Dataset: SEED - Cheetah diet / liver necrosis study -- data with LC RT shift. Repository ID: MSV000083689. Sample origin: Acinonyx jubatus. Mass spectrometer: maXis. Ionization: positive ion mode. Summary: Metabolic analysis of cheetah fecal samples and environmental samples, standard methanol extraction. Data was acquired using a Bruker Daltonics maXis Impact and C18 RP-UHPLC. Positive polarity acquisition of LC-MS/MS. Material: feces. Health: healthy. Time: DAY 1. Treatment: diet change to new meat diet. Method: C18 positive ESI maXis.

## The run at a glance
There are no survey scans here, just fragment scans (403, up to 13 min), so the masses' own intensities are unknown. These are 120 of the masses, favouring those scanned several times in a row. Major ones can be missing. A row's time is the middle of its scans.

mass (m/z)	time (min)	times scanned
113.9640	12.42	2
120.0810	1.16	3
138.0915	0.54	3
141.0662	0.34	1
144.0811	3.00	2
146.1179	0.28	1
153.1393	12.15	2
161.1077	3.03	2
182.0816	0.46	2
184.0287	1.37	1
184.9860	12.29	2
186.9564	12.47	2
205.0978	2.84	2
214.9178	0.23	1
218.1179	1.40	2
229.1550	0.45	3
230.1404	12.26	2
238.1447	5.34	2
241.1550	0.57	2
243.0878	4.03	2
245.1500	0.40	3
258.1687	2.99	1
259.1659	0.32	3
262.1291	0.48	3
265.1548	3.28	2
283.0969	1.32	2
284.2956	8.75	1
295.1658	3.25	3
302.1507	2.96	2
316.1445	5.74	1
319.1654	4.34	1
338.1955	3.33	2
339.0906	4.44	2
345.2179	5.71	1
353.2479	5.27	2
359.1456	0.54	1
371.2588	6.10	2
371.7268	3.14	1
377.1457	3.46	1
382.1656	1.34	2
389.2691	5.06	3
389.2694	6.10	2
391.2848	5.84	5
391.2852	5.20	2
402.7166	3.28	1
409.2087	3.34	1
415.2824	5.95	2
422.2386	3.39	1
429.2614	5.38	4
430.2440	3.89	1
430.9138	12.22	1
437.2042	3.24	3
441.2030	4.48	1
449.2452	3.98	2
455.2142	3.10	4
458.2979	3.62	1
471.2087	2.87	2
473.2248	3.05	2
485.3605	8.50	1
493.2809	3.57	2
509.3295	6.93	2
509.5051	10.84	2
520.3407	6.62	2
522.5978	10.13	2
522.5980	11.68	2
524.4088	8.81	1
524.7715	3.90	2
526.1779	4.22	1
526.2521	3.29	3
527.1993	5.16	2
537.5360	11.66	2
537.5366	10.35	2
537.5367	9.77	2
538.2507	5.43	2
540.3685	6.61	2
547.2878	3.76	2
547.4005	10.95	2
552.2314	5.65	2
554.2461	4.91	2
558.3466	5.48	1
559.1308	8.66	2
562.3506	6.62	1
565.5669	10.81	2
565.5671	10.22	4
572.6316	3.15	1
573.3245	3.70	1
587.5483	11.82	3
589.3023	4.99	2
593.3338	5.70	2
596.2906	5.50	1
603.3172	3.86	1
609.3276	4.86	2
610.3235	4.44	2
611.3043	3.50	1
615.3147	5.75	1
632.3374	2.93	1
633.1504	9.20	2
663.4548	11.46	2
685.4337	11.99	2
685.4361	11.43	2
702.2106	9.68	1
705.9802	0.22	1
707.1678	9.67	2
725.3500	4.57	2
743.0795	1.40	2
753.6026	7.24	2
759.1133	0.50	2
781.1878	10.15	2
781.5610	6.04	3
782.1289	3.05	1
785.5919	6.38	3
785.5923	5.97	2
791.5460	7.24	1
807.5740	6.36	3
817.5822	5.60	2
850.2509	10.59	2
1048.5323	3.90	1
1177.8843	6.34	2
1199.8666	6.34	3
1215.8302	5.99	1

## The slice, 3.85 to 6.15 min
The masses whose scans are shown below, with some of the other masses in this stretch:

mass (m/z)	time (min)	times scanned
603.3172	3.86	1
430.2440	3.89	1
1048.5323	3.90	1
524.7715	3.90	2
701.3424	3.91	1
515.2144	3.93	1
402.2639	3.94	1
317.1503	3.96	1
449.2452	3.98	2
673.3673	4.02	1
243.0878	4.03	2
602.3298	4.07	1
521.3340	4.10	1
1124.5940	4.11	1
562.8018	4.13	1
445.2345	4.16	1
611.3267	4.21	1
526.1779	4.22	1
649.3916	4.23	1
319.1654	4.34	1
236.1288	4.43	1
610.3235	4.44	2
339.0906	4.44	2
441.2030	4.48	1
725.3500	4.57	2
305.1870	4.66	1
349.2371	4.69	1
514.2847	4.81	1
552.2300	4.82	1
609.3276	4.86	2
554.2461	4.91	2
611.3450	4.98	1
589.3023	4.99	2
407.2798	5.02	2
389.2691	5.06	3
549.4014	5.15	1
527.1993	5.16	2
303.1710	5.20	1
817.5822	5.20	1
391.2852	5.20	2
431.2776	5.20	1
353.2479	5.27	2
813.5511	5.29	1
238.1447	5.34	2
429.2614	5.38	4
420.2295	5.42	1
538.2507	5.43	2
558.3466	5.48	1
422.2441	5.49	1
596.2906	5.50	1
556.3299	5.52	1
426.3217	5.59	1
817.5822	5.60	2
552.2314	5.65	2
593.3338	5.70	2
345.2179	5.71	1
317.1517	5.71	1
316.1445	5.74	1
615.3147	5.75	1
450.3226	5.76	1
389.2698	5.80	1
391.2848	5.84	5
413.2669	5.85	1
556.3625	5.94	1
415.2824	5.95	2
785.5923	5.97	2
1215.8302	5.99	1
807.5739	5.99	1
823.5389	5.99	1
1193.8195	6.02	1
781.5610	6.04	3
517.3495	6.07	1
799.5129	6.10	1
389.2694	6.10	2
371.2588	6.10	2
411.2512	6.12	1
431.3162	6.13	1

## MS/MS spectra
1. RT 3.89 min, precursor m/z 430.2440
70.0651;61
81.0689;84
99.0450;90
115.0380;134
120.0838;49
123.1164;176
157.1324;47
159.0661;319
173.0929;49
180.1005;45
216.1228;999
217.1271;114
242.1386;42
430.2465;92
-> Ion formula probably C21H36NO8+. This scan alone may not settle the call. Confidence 0.72.
Structure candidates for C21H35NO8 [M+H]+, most likely first:
- COC(=O)CCC(=O)OCCN1C(C)(C)CC(OC(=O)CCC(=O)OC)CC1(C)C, p=0.27
- CC1(C)CC(OC(=O)CCCC(=O)O)CC(C)(C)N1CCOC(=O)CCCC(=O)O (in silico), p=0.03
- not listed, p=0.70
Peak assignments:
- 430.2465 C21H36NO8+ (precursor)
- 242.1386 C12H20NO4+
- 216.1228 C10H18NO4+
- 159.0661 C7H11O4+
- 123.1164 C9H15+
- 99.0450 C5H7O2+
- 70.0651 C4H8N+

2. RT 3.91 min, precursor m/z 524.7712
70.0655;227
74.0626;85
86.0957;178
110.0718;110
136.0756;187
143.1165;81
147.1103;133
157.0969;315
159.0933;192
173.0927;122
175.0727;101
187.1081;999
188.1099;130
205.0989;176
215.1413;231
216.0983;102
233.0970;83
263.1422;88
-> Low-mass fragments fit 136.0756 C8H10NO+, 70.0655 C4H8N+. Commonly read as 136.0756 (tyrosine immonium), 70.0655 (proline immonium), though other structures fit.

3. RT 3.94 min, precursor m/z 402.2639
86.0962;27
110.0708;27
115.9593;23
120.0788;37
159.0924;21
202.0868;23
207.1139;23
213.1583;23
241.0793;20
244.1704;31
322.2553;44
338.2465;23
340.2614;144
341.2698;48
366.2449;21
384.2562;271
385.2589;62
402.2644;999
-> Ion formula probably C24H36NO4+. This scan alone may not settle the call.

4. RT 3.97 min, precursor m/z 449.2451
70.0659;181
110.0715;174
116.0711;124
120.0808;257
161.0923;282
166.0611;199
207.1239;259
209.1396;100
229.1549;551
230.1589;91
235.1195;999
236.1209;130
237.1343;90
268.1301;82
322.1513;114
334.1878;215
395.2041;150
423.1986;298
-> Probably not a sample metabolite as such: magnesium adduct ion, MgC17H37N4O8+. Confidence 0.81.

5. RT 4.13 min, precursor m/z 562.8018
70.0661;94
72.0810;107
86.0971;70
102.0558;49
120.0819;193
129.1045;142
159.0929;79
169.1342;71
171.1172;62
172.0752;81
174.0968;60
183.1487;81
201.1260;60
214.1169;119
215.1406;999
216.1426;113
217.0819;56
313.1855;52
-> Low-mass fragments fit 171.1172 C13H15+, 169.1342 C9H17N2O+, 86.0971 C5H12N+, 72.0810 C4H10N+.

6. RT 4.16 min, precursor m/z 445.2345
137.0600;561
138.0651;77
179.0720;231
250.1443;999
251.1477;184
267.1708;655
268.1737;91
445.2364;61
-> Tentatively JBIR-94, COc1cc(CCC(=O)NCCCCNC(=O)CCc2ccc(O)c(OC)c2)ccc1O (C24H32N2O6, [M+H]+). Confidence 0.67. Likely class: Phenols.
Structure candidates for C24H32N2O6 [M+H]+, most likely first:
- JBIR-94, COc1cc(CCC(=O)NCCCCNC(=O)CCc2ccc(O)c(OC)c2)ccc1O, p=0.67
- not listed, p=0.33
Peak assignments:
- 445.2364 C24H33N2O6+ (precursor)
- 267.1708 C14H23N2O3+
- 250.1443 C14H20NO3+
- 137.0600 C8H9O2+

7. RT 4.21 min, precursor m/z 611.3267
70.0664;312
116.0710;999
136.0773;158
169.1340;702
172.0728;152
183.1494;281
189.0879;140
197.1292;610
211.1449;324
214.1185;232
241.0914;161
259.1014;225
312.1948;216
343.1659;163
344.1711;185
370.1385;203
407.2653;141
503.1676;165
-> Ion formula probably C32H44N5O7+. What was isolated is the M+1 isotope of that ion. Confidence 0.55.

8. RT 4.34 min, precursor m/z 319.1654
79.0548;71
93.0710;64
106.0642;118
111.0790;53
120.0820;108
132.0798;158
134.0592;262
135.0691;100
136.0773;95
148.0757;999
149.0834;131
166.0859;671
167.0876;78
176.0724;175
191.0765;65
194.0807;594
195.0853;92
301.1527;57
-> Ion formula probably C17H23N2O4+. This spectrum alone may not be enough to confirm it. Confidence 0.65.
Peak assignments:
- 194.0807 C10H12NO3+
- 166.0859 C9H12NO2+
- 149.0834 C9H11NO+•
- 148.0757 C9H10NO+
- 134.0592 C8H8NO+
- 79.0548 C6H7+

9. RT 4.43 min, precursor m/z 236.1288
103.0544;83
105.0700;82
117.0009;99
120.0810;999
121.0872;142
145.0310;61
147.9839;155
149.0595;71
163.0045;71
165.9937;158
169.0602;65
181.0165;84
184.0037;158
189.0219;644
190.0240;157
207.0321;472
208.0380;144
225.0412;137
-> Probably not a sample metabolite as such: calcium adduct ion, CaC8H21N4Na+. Confidence 0.82.

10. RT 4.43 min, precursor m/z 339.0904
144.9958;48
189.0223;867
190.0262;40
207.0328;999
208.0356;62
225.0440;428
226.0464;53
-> Reads as siloxane background ion. Confidence 0.95.

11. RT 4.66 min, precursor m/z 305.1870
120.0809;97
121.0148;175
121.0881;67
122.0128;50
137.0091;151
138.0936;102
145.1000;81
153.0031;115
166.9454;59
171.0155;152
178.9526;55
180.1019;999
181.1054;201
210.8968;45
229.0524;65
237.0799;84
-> Tentatively methyl (2S)-2-(cyclohexylcarbamoylamino)-3-phenylpropanoate, COC(=O)C(Cc1ccccc1)NC(=O)NC1CCCCC1 (C17H24N2O3, [M+H]+). This scan alone may not settle the call. Confidence 0.59.
Structure candidates for C17H24N2O3 [M+H]+, most likely first:
- methyl (2S)-2-(cyclohexylcarbamoylamino)-3-phenylpropanoate, COC(=O)C(Cc1ccccc1)NC(=O)NC1CCCCC1, p=0.59
- not listed, p=0.41
Peak assignments:
- 180.1019 C10H14NO2+
- 120.0809 C8H10N+

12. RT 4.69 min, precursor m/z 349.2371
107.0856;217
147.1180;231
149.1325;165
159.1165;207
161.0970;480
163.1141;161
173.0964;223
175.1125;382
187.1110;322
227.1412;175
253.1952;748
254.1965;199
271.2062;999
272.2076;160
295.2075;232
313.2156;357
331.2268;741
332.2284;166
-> Tentatively Alfadolone, CC12CC(=O)C3C(CCC4CC(O)CCC43C)C1CCC2C(=O)CO (C21H32O4, [M+H]+). Confidence 0.51. Likely class: Steroids and steroid derivatives.
Structure candidates for C21H32O4 [M+H]+, most likely first:
- Alfadolone, CC12CC(=O)C3C(CCC4CC(O)CCC43C)C1CCC2C(=O)CO, p=0.51
- CC(=O)C1(O)CCC2C3CCC4CC(O)CCC4(C)C3C(=O)CC21C, p=0.19
- CC12CCC3C(CCC4=CC(=O)CC(O)C43C)C1CCC2C(O)CO, p=0.05
- CC(=O)C1CCC2C3CCC4CC(O)C(O)CC4(C)C3C(=O)CC12C, p=0.03
- not listed, p=0.22
Peak assignments:
- 331.2268 C21H31O3+
- 313.2156 C21H29O2+
- 271.2062 C19H27O+
- 253.1952 C19H25+
- 187.1110 C13H15O+
- 175.1125 C12H15O+
- 173.0964 C12H13O+
- 161.0970 C11H13O+
- 159.1165 C12H15+
- 149.1325 C11H17+
- 147.1180 C11H15+
- 107.0856 C8H11+

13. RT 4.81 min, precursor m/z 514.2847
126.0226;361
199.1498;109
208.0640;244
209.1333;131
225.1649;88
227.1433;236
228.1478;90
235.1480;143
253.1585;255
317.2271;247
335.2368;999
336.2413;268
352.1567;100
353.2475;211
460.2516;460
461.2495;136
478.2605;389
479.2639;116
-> Tentatively 7-oxo-taurodeoxycholate, CC(CCC(=O)NCCS(=O)(=O)O)C1CCC2C3C(=O)CC4CC(O)CCC4(C)C3CC(O)C12C (C26H43NO7S, [M+H]+). Confidence 0.51. Likely class: Steroids and steroid derivatives.
Structure candidates for C26H43NO7S [M+H]+, most likely first:
- 7-oxo-taurodeoxycholate, CC(CCC(=O)NCCS(=O)(=O)O)C1CCC2C3C(=O)CC4CC(O)CCC4(C)C3CC(O)C12C, p=0.51
- not listed, p=0.49
Peak assignments:
- 478.2605 C26H40NO5S+
- 460.2516 C26H38NO4S+
- 353.2475 C24H33O2+
- 352.1567 C18H26NO4S+
- 335.2368 C24H31O+
- 317.2271 C24H29+
- 253.1585 C18H21O+
- 235.1480 C18H19+
- 227.1433 C16H19O+
- 225.1649 C17H21+
- 209.1333 C16H17+
- 208.0640 C7H14NO4S+
- 126.0226 C2H8NO3S+

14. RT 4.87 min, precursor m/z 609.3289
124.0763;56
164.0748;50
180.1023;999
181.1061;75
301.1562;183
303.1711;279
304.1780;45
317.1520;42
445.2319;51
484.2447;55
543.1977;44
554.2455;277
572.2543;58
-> C33H45N4O7+; most likely C33H44N4O7 as [M+H]+. No structure assigned. Confidence 0.82. Likely class: Tetrapyrroles and derivatives.
Peak assignments:
- 484.2447 C26H34N3O6+
- 445.2319 C24H33N2O6+
- 303.1711 C17H23N2O3+
- 301.1562 C17H21N2O3+
- 180.1023 C10H14NO2+
- 124.0763 C7H10NO+

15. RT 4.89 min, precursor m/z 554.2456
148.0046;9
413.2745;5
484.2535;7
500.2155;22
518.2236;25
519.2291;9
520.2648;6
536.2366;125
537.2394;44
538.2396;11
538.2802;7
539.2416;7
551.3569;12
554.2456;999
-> Mass differences fit H2O to 536.2366, 2 H2O to 518.2236, 3 H2O to 500.2155.

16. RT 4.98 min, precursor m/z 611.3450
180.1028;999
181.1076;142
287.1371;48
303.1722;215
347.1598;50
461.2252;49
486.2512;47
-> C33H47N4O7+; most likely C33H46N4O7 as [M+H]+. No structure assigned. Confidence 0.84.
Peak assignments:
- 347.1598 C18H23N2O5+
- 303.1722 C20H21N3+•
- 180.1028 C10H14NO2+

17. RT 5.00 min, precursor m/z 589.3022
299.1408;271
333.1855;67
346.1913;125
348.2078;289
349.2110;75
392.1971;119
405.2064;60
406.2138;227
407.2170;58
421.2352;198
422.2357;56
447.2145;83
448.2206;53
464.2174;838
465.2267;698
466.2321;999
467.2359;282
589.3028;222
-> C33H41N4O6+; most likely C33H40N4O6 as [M+H]+. No structure assigned. Confidence 0.86. Likely class: Tetrapyrroles and derivatives.
Structure candidates for C33H40N4O6 [M+H]+, most likely first:
- CC=C1C(=CC2=NC(=Cc3[nH]c(CC4NC(=O)C(CC)=C4C)c(C)c3CCC(=O)O)C(CCC(=O)O)=C2C)NC(=O)C1C (in silico), p=0.13
- not listed, p=0.87
Peak assignments:
- 589.3028 C33H41N4O6+ (precursor)
- 466.2321 C26H32N3O5+
- 465.2267 C28H33O6+
- 464.2174 C26H30N3O5+
- 421.2352 C22H33N2O6+
- 406.2138 C24H28N3O3+
- 405.2064 C26H29O4+
- 392.1971 C23H26N3O3+
- 348.2078 C22H26N3O+
- 346.1913 C22H24N3O+
- 333.1855 C23H25O2+
- 299.1408 C20H17N3+•

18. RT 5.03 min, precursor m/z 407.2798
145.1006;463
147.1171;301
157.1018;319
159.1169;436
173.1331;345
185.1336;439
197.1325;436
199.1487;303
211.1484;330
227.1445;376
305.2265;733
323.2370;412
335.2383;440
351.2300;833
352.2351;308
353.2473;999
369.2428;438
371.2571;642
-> C24H39O5+; most likely C24H38O5 as [M+H]+. No structure assigned. Confidence 0.90. Likely class: Steroids and steroid derivatives.
Structure candidates for C24H38O5 [M+H]+, most likely first:
- 3beta,7alpha,12alpha-Trihydroxychol-5-en-24-oic Acid, CC(CCC(=O)O)C1CCC2C3C(O)C=C4CC(O)CCC4(C)C3CC(O)C12C, p=0.10
- not listed, p=0.90
Peak assignments:
- 371.2571 C24H35O3+
- 353.2473 C24H33O2+
- 335.2383 C24H31O+
- 323.2370 C23H31O+
- 305.2265 C23H29+
- 211.1484 C16H19+
- 199.1487 C15H19+
- 197.1325 C15H17+
- 185.1336 C14H17+
- 173.1331 C13H17+
- 159.1169 C12H15+
- 157.1018 C12H13+
- 147.1171 C11H15+
- 145.1006 C11H13+

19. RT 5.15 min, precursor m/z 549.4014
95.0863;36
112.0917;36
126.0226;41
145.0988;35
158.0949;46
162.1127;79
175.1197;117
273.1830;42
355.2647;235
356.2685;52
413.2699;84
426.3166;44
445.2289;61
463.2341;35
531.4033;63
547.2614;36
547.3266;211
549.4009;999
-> Ion formula probably C30H53N4O5+. This scan alone may not settle the call.

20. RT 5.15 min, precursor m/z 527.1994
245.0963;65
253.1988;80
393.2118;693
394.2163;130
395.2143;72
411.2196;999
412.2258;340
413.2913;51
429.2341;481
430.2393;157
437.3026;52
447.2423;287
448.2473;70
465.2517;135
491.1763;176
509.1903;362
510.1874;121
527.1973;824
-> Mass differences fit H2O to 509.1903, SO3 to 447.2423.

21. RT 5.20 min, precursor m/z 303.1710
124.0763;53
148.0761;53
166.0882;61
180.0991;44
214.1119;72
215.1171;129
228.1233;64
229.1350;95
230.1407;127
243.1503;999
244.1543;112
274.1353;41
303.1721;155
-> Tentatively CCC1=C(C)C(=O)NC1=Cc1[nH]c(C)c(CCC(=O)O)c1C or a related isomer (C17H22N2O3, [M+H]+). Confidence 0.51. Likely class: Tetrapyrroles and derivatives.
Structure candidates for C17H22N2O3 [M+H]+, most likely first:
- CCC1=C(C)C(=O)NC1=Cc1[nH]c(C)c(CCC(=O)O)c1C, p=0.20
- CCC1=C(CC)C(=Cc2[nH]cc(CCC(=O)O)c2C)NC1=O, p=0.04
- CCC1=C(C)C(=O)NC1=Cc1cc(C)c(CCCC(=O)O)[nH]1, p=0.03
- not listed, p=0.73
Peak assignments:
- 303.1721 C17H23N2O3+ (precursor)
- 243.1503 C15H19N2O+
- 230.1407 C14H18N2O+•
- 148.0761 C9H10NO+
- 124.0763 C7H10NO+

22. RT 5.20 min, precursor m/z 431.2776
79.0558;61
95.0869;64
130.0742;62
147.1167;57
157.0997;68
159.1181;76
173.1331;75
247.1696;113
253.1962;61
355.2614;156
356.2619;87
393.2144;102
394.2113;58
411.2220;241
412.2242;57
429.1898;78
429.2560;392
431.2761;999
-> The ion is C24H40NaO5+.

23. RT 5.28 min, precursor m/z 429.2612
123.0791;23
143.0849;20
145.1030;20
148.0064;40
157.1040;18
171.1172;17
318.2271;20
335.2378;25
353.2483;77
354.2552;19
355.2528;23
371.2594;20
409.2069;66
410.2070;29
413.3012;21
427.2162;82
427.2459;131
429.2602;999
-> The ion is C24H38NaO5+.

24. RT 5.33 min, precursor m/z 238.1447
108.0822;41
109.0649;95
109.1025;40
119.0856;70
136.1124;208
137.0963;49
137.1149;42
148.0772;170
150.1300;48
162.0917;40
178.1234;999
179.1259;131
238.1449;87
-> C13H20NO3+; most likely C13H19NO3 as [M+H]+. No structure assigned. Confidence 0.85.
Peak assignments:
- 238.1449 C13H20NO3+ (precursor)
- 178.1234 C11H16NO+
- 162.0917 C10H12NO+
- 137.0963 C9H13O+
- 136.1124 C9H14N+
- 119.0856 C9H11+
- 109.0649 C7H9O+

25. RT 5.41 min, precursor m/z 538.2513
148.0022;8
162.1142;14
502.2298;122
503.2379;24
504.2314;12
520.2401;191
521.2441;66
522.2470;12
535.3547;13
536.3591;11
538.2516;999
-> Ion formula probably C30H34F2N3O4+. This scan alone may not settle the call. Confidence 0.70.
Structure candidates for C30H33F2N3O4 [M+H]+, most likely first:
- CC(C)(O)c1ccc(CN2CCC(c3ccc4ncc(C5CCC(=O)NC5=O)cc4c3F)C(C)(O)C2)cc1F, p=0.14
- Cc1cccc(C(F)F)c1Oc1ccc(C(C)(C)O)cc1-c1cn(C)c(=O)c2[nH]c(C(=O)NC(C)(C)C)cc12, p=0.04
- not listed, p=0.82
Peak assignments:
- 538.2516 C30H34F2N3O4+ (precursor)
- 520.2401 C30H32F2N3O3+
- 503.2379 C30H31F2N3O2+•
- 502.2298 C30H30F2N3O2+

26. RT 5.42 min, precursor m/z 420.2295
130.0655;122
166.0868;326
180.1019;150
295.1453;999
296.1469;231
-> Ion formula probably C25H30N3O3+. Confidence 0.61.
Peak assignments:
- 295.1453 C18H19N2O2+
- 180.1019 C10H14NO2+
- 166.0868 C9H12NO2+
- 130.0655 C9H8N+

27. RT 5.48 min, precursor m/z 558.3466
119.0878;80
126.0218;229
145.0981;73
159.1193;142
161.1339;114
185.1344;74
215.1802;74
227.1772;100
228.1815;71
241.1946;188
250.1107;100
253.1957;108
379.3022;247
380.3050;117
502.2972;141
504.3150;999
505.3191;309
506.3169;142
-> C29H52NO7S+; most likely C29H51NO7S as [M+H]+. No structure assigned. Confidence 0.89.
Structure candidates for C29H51NO7S [M+H]+, most likely first:
- CC(CCCC(C)C1CCC2C3C(O)CC4CC(O)CCC4(C)C3CC(O)C12C)C(=O)NCCS(=O)(=O)O, p=0.44
- not listed, p=0.56
Peak assignments:
- 504.3150 C29H46NO4S+
- 379.3022 C24H43OS+
- 253.1957 C19H25+
- 250.1107 C10H20NO4S+
- 241.1946 C18H25+
- 215.1802 C16H23+
- 126.0218 C2H8NO3S+

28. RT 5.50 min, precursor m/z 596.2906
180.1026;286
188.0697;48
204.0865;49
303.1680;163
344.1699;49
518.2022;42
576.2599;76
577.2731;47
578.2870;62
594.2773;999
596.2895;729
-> Ranked ion formulas (unconfirmed): C26H46NO14+ 0.35.

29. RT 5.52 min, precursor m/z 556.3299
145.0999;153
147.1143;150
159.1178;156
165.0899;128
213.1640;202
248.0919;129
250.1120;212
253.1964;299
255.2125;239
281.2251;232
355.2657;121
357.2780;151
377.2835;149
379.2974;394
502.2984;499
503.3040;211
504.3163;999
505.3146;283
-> The ion is C29H50NO7S+. Confidence 0.95. Likely class: Steroids and steroid derivatives.
Peak assignments:
- 505.3146 C29H45O7+
- 502.2984 C29H44NO4S+
- 377.2835 C27H37O+
- 357.2780 C24H37O2+
- 355.2657 C21H39O2S+
- 253.1964 C19H25+
- 250.1120 C10H20NO4S+
- 248.0919 C13H14NO4+
- 213.1640 C16H21+
- 159.1178 C12H15+

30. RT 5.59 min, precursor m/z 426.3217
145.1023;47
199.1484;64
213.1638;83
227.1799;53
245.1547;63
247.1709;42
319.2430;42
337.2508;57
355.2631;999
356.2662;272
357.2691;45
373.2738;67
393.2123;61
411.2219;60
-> Tentatively cholic acid, CC(CCC(=O)O)C1CCC2C3C(O)CC4CC(O)CCC4(C)C3CC(O)C12C or a related isomer (C24H40O5, [M+NH4]+). This ion alone may not settle the call. Confidence 0.69.
Peak assignments:
- 373.2738 C24H37O3+
- 355.2631 C24H35O2+
- 227.1799 C17H23+
- 213.1638 C16H21+
- 199.1484 C15H19+
- 145.1023 C11H13+

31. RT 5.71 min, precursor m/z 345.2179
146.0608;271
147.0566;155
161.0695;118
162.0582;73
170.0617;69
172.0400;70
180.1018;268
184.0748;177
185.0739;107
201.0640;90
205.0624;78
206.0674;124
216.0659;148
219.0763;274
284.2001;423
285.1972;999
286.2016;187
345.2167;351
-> C20H29N2O3+; most likely C20H28N2O3 as [M+H]+. No structure assigned. Confidence 0.83.
Peak assignments:
- 345.2167 C20H29N2O3+ (precursor)
- 285.1972 C18H25N2O+
- 284.2001 C19H26NO+
- 219.0763 C11H11N2O3+
- 216.0659 C12H10NO3+
- 180.1018 C10H14NO2+
- 172.0400 C10H6NO2+
- 146.0608 C9H8NO+

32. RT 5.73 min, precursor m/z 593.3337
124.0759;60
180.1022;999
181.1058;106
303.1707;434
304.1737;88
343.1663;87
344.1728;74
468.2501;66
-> Tentatively Urobilinogen, CCC1=C(C)C(Cc2[nH]c(Cc3[nH]c(CC4NC(=O)C(C)=C4CC)c(C)c3CCC(=O)O)c(CCC(=O)O)c2C)NC1=O (C33H44N4O6, [M+H]+). Confidence 0.65. Likely class: Tetrapyrroles and derivatives.
Structure candidates for C33H44N4O6 [M+H]+, most likely first:
- Urobilinogen, CCC1=C(C)C(Cc2[nH]c(Cc3[nH]c(CC4NC(=O)C(C)=C4CC)c(C)c3CCC(=O)O)c(CCC(=O)O)c2C)NC1=O, p=0.65
- CCC1=C(C)C(Cc2[nH]c(Cc3[nH]c(CC4NC(=O)C(CC)=C4C)c(C)c3CCC(=O)O)c(CCC(=O)O)c2C)NC1=O, p=0.06
- not listed, p=0.29
Peak assignments:
- 468.2501 C26H34N3O5+
- 343.1663 C19H23N2O4+
- 303.1707 C17H23N2O3+
- 180.1022 C10H14NO2+
- 124.0759 C7H10NO+

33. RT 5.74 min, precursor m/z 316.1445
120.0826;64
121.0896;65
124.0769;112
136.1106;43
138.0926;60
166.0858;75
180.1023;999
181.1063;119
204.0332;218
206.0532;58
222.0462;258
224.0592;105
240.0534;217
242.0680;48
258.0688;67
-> Probably not a sample metabolite as such: calcium adduct ion, CaC13H26NO5+. Confidence 0.51.

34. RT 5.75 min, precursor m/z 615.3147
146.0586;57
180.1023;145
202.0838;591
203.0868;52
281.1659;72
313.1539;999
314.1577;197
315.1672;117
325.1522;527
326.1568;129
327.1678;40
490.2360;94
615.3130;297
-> Appears at about the same time as scan 32, and the two masses fit one molecule, C33H44N4O6, as [M+H]+ there and [M+Na]+ here. [M+Na]+ of C33H44N4O6, probably Urobilinogen, CCC1=C(C)C(Cc2[nH]c(Cc3[nH]c(CC4NC(=O)C(C)=C4CC)c(C)c3CCC(=O)O)c(CCC(=O)O)c2C)NC1=O. Confidence 0.72. Likely class: Tetrapyrroles and derivatives.
Structure candidates for C33H44N4O6 [M+Na]+, most likely first:
- Urobilinogen, CCC1=C(C)C(Cc2[nH]c(Cc3[nH]c(CC4NC(=O)C(C)=C4CC)c(C)c3CCC(=O)O)c(CCC(=O)O)c2C)NC1=O, p=0.72
- CCC1=C(C)C(Cc2[nH]c(Cc3[nH]c(CC4NC(=O)C(CC)=C4C)c(C)c3CCC(=O)O)c(CCC(=O)O)c2C)NC1=O, p=0.08
- not listed, p=0.20
Peak assignments:
- 615.3130 C33H44N4NaO6+ (precursor)
- 281.1659 C18H21N2O+
- 202.0838 C10H13NNaO2+
- 180.1023 C10H14NO2+

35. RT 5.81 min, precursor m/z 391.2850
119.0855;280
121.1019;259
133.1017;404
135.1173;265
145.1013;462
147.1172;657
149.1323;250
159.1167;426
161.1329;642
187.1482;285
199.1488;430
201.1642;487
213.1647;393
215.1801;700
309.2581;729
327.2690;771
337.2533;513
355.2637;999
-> [M+H]+ of 12-Ketolithocholic acid (C24H38O4); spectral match. CC(CCC(=O)O)C1CCC2C3CCC4CC(O)CCC4(C)C3CC(=O)C12C. Compound class: Steroids and steroid derivatives.
Peak assignments:
- 355.2637 C24H35O2+
- 337.2533 C24H33O+
- 327.2690 C23H35O+
- 309.2581 C23H33+
- 215.1801 C16H23+
- 213.1647 C16H21+
- 201.1642 C15H21+
- 199.1488 C15H19+
- 187.1482 C14H19+
- 161.1329 C12H17+
- 159.1167 C12H15+
- 149.1323 C11H17+
- 147.1172 C11H15+
- 145.1013 C11H13+
- 135.1173 C10H15+
- 133.1017 C10H13+
- 121.1019 C9H13+
- 119.0855 C9H11+

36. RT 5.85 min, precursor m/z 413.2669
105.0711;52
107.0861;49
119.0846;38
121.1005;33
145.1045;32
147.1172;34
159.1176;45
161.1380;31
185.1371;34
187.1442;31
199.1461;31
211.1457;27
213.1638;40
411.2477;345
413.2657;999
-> Elutes with scan 35, and the two masses fit one molecule, C24H38O4, as [M+H]+ there and [M+Na]+ here. So this ion is probably C24H38NaO4+.

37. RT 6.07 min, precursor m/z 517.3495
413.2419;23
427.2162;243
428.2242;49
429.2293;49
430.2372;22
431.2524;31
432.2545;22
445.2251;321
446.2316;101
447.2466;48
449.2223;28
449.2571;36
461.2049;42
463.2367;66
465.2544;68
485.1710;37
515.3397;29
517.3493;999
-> Ion formula probably C29H50NaO6+. This scan alone may not settle the call.

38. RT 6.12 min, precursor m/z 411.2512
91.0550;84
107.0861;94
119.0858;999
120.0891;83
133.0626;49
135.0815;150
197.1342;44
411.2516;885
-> C24H36NaO4+; most likely C24H36O4 as [M+Na]+. No structure assigned. Confidence 0.90. Likely class: Steroids and steroid derivatives. This scan alone may not settle the call.
Structure candidates for C24H36O4 [M+Na]+, most likely first:
- 3,12-Diketocholanic acid, CC(CCC(=O)O)C1CCC2C3CCC4CC(=O)CCC4(C)C3CC(=O)C12C, p=0.48
- CC(C=CC(=O)O)C1CCC2C3C(=O)CC4CC(O)CCC4(C)C3CCC12C, p=0.05
- not listed, p=0.47
Peak assignments:
- 411.2516 C24H36NaO4+ (precursor)
- 135.0815 C9H11O+
- 133.0626 C7H10NaO+
- 119.0858 C9H11+
- 107.0861 C8H11+
- 91.0550 C7H7+

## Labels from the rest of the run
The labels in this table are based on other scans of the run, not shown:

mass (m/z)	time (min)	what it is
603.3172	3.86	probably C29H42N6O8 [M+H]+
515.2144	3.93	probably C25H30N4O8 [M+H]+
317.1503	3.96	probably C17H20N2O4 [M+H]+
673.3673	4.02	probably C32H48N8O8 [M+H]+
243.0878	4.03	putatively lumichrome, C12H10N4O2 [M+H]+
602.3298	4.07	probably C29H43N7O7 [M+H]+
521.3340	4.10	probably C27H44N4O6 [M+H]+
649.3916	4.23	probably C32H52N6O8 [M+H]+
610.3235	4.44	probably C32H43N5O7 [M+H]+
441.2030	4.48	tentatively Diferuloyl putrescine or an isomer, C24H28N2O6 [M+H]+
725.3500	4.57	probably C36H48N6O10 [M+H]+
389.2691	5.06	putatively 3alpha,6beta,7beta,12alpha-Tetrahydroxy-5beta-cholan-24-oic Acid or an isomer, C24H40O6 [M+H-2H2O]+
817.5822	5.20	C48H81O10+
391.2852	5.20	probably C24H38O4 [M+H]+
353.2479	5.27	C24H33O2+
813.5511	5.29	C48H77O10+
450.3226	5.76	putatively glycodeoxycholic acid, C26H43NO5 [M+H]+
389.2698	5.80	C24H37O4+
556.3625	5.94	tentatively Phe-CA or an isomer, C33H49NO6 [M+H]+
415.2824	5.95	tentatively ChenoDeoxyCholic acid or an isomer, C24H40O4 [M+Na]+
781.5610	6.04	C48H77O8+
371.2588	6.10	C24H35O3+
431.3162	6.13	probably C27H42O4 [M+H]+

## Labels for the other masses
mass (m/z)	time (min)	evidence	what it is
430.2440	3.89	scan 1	tentatively C21H36NO8+
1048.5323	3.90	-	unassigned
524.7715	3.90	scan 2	unassigned
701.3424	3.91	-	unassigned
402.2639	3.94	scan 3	tentatively C24H36NO4+
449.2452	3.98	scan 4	probably a magnesium adduct ion
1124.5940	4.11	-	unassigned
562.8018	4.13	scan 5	unassigned
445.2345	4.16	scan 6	tentatively JBIR-94, C24H32N2O6 [M+H]+
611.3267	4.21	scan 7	perhaps an isotope peak of C32H44N5O7+
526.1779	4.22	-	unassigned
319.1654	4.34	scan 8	tentatively C17H23N2O4+
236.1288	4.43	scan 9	probably a calcium adduct ion
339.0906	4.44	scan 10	probably a siloxane background ion
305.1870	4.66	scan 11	tentatively methyl (2S)-2-(cyclohexylcarbamoylamino)-3-phenylpropanoate, C17H24N2O3 [M+H]+
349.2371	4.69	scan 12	tentatively Alfadolone, C21H32O4 [M+H]+
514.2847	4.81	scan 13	tentatively 7-oxo-taurodeoxycholate, C26H43NO7S [M+H]+
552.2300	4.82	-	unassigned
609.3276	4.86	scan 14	probably C33H44N4O7 [M+H]+
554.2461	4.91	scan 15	unassigned
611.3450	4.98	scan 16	probably C33H46N4O7 [M+H]+
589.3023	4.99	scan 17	probably C33H40N4O6 [M+H]+
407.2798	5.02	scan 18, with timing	probably [M+H-H2O]+ of the molecule that gives 389.2691 (C24H40O6)
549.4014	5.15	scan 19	tentatively C30H53N4O5+
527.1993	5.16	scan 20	unassigned
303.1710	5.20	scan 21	tentatively CCC1=C(C)C(=O)NC1=Cc1[nH]c(C)c(CCC(=O)O)c1C or an isomer, C17H22N2O3 [M+H]+
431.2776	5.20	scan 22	probably C24H40NaO5+
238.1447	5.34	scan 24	probably C13H19NO3 [M+H]+
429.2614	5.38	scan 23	probably C24H38NaO5+
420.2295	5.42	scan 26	tentatively C25H30N3O3+
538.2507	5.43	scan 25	tentatively C30H34F2N3O4+
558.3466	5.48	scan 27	probably C29H51NO7S [M+H]+
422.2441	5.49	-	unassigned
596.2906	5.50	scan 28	unassigned
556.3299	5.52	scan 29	C29H50NO7S+
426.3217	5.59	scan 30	tentatively cholic acid or an isomer, C24H40O5 [M+NH4]+
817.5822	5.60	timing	probably [2M+H]+ of the molecule that gives 426.3217 (tentatively cholic acid or an isomer)
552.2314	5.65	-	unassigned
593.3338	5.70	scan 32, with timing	probably [M+H]+ of the molecule that gives 615.3147 (likely Urobilinogen)
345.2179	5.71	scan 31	probably C20H28N2O3 [M+H]+
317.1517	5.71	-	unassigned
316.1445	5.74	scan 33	probably a calcium adduct ion
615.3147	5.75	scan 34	likely Urobilinogen, C33H44N4O6 [M+Na]+
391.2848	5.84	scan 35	putatively 12-Ketolithocholic acid, C24H38O4 [M+H]+
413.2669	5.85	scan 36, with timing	probably [M+Na]+ of the molecule that gives 391.2848 (putatively 12-Ketolithocholic acid)
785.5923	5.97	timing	probably [2M+H]+ of the molecule that gives 415.2824 (tentatively ChenoDeoxyCholic acid or an isomer)
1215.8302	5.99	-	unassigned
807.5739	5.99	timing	probably [2M+Na]+ of the molecule that gives 415.2824 (tentatively ChenoDeoxyCholic acid or an isomer)
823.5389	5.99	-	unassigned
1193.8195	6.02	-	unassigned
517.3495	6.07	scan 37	tentatively C29H50NaO6+
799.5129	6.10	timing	probably [2M+Na]+ of the molecule that gives 411.2512 (C24H36O4)
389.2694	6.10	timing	probably [M+H]+ of the molecule that gives 411.2512 (C24H36O4)
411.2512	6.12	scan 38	probably C24H36O4 [M+Na]+

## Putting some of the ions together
- At 5.06 min, 2 masses probably come from one molecule, putatively 3alpha,6beta,7beta,12alpha-Tetrahydroxy-5beta-cholan-24-oic Acid or an isomer (C24H40O6): 389.2691 [M+H-2H2O]+ and 407.2798 [M+H-H2O]+.
- At 5.59 min, 2 masses probably come from one molecule, tentatively cholic acid or an isomer (C24H40O5): 426.3217 [M+NH4]+ and 817.5822 [2M+H]+.
- At 5.75 min, 2 masses probably come from one molecule, likely Urobilinogen (C33H44N4O6): 615.3147 [M+Na]+ and 593.3338 [M+H]+.
- At 5.84 min, 2 masses probably come from one molecule, putatively 12-Ketolithocholic acid (C24H38O4): 391.2848 [M+H]+ and 413.2669 [M+Na]+.
- At 5.95 min, 3 masses probably come from one molecule, tentatively ChenoDeoxyCholic acid or an isomer (C24H40O4): 415.2824 [M+Na]+, 785.5923 [2M+H]+ and 807.5739 [2M+Na]+.
- At 6.12 min, 3 masses probably come from one molecule, C24H36O4: 411.2512 [M+Na]+, 389.2694 [M+H]+ and 799.5129 [2M+Na]+.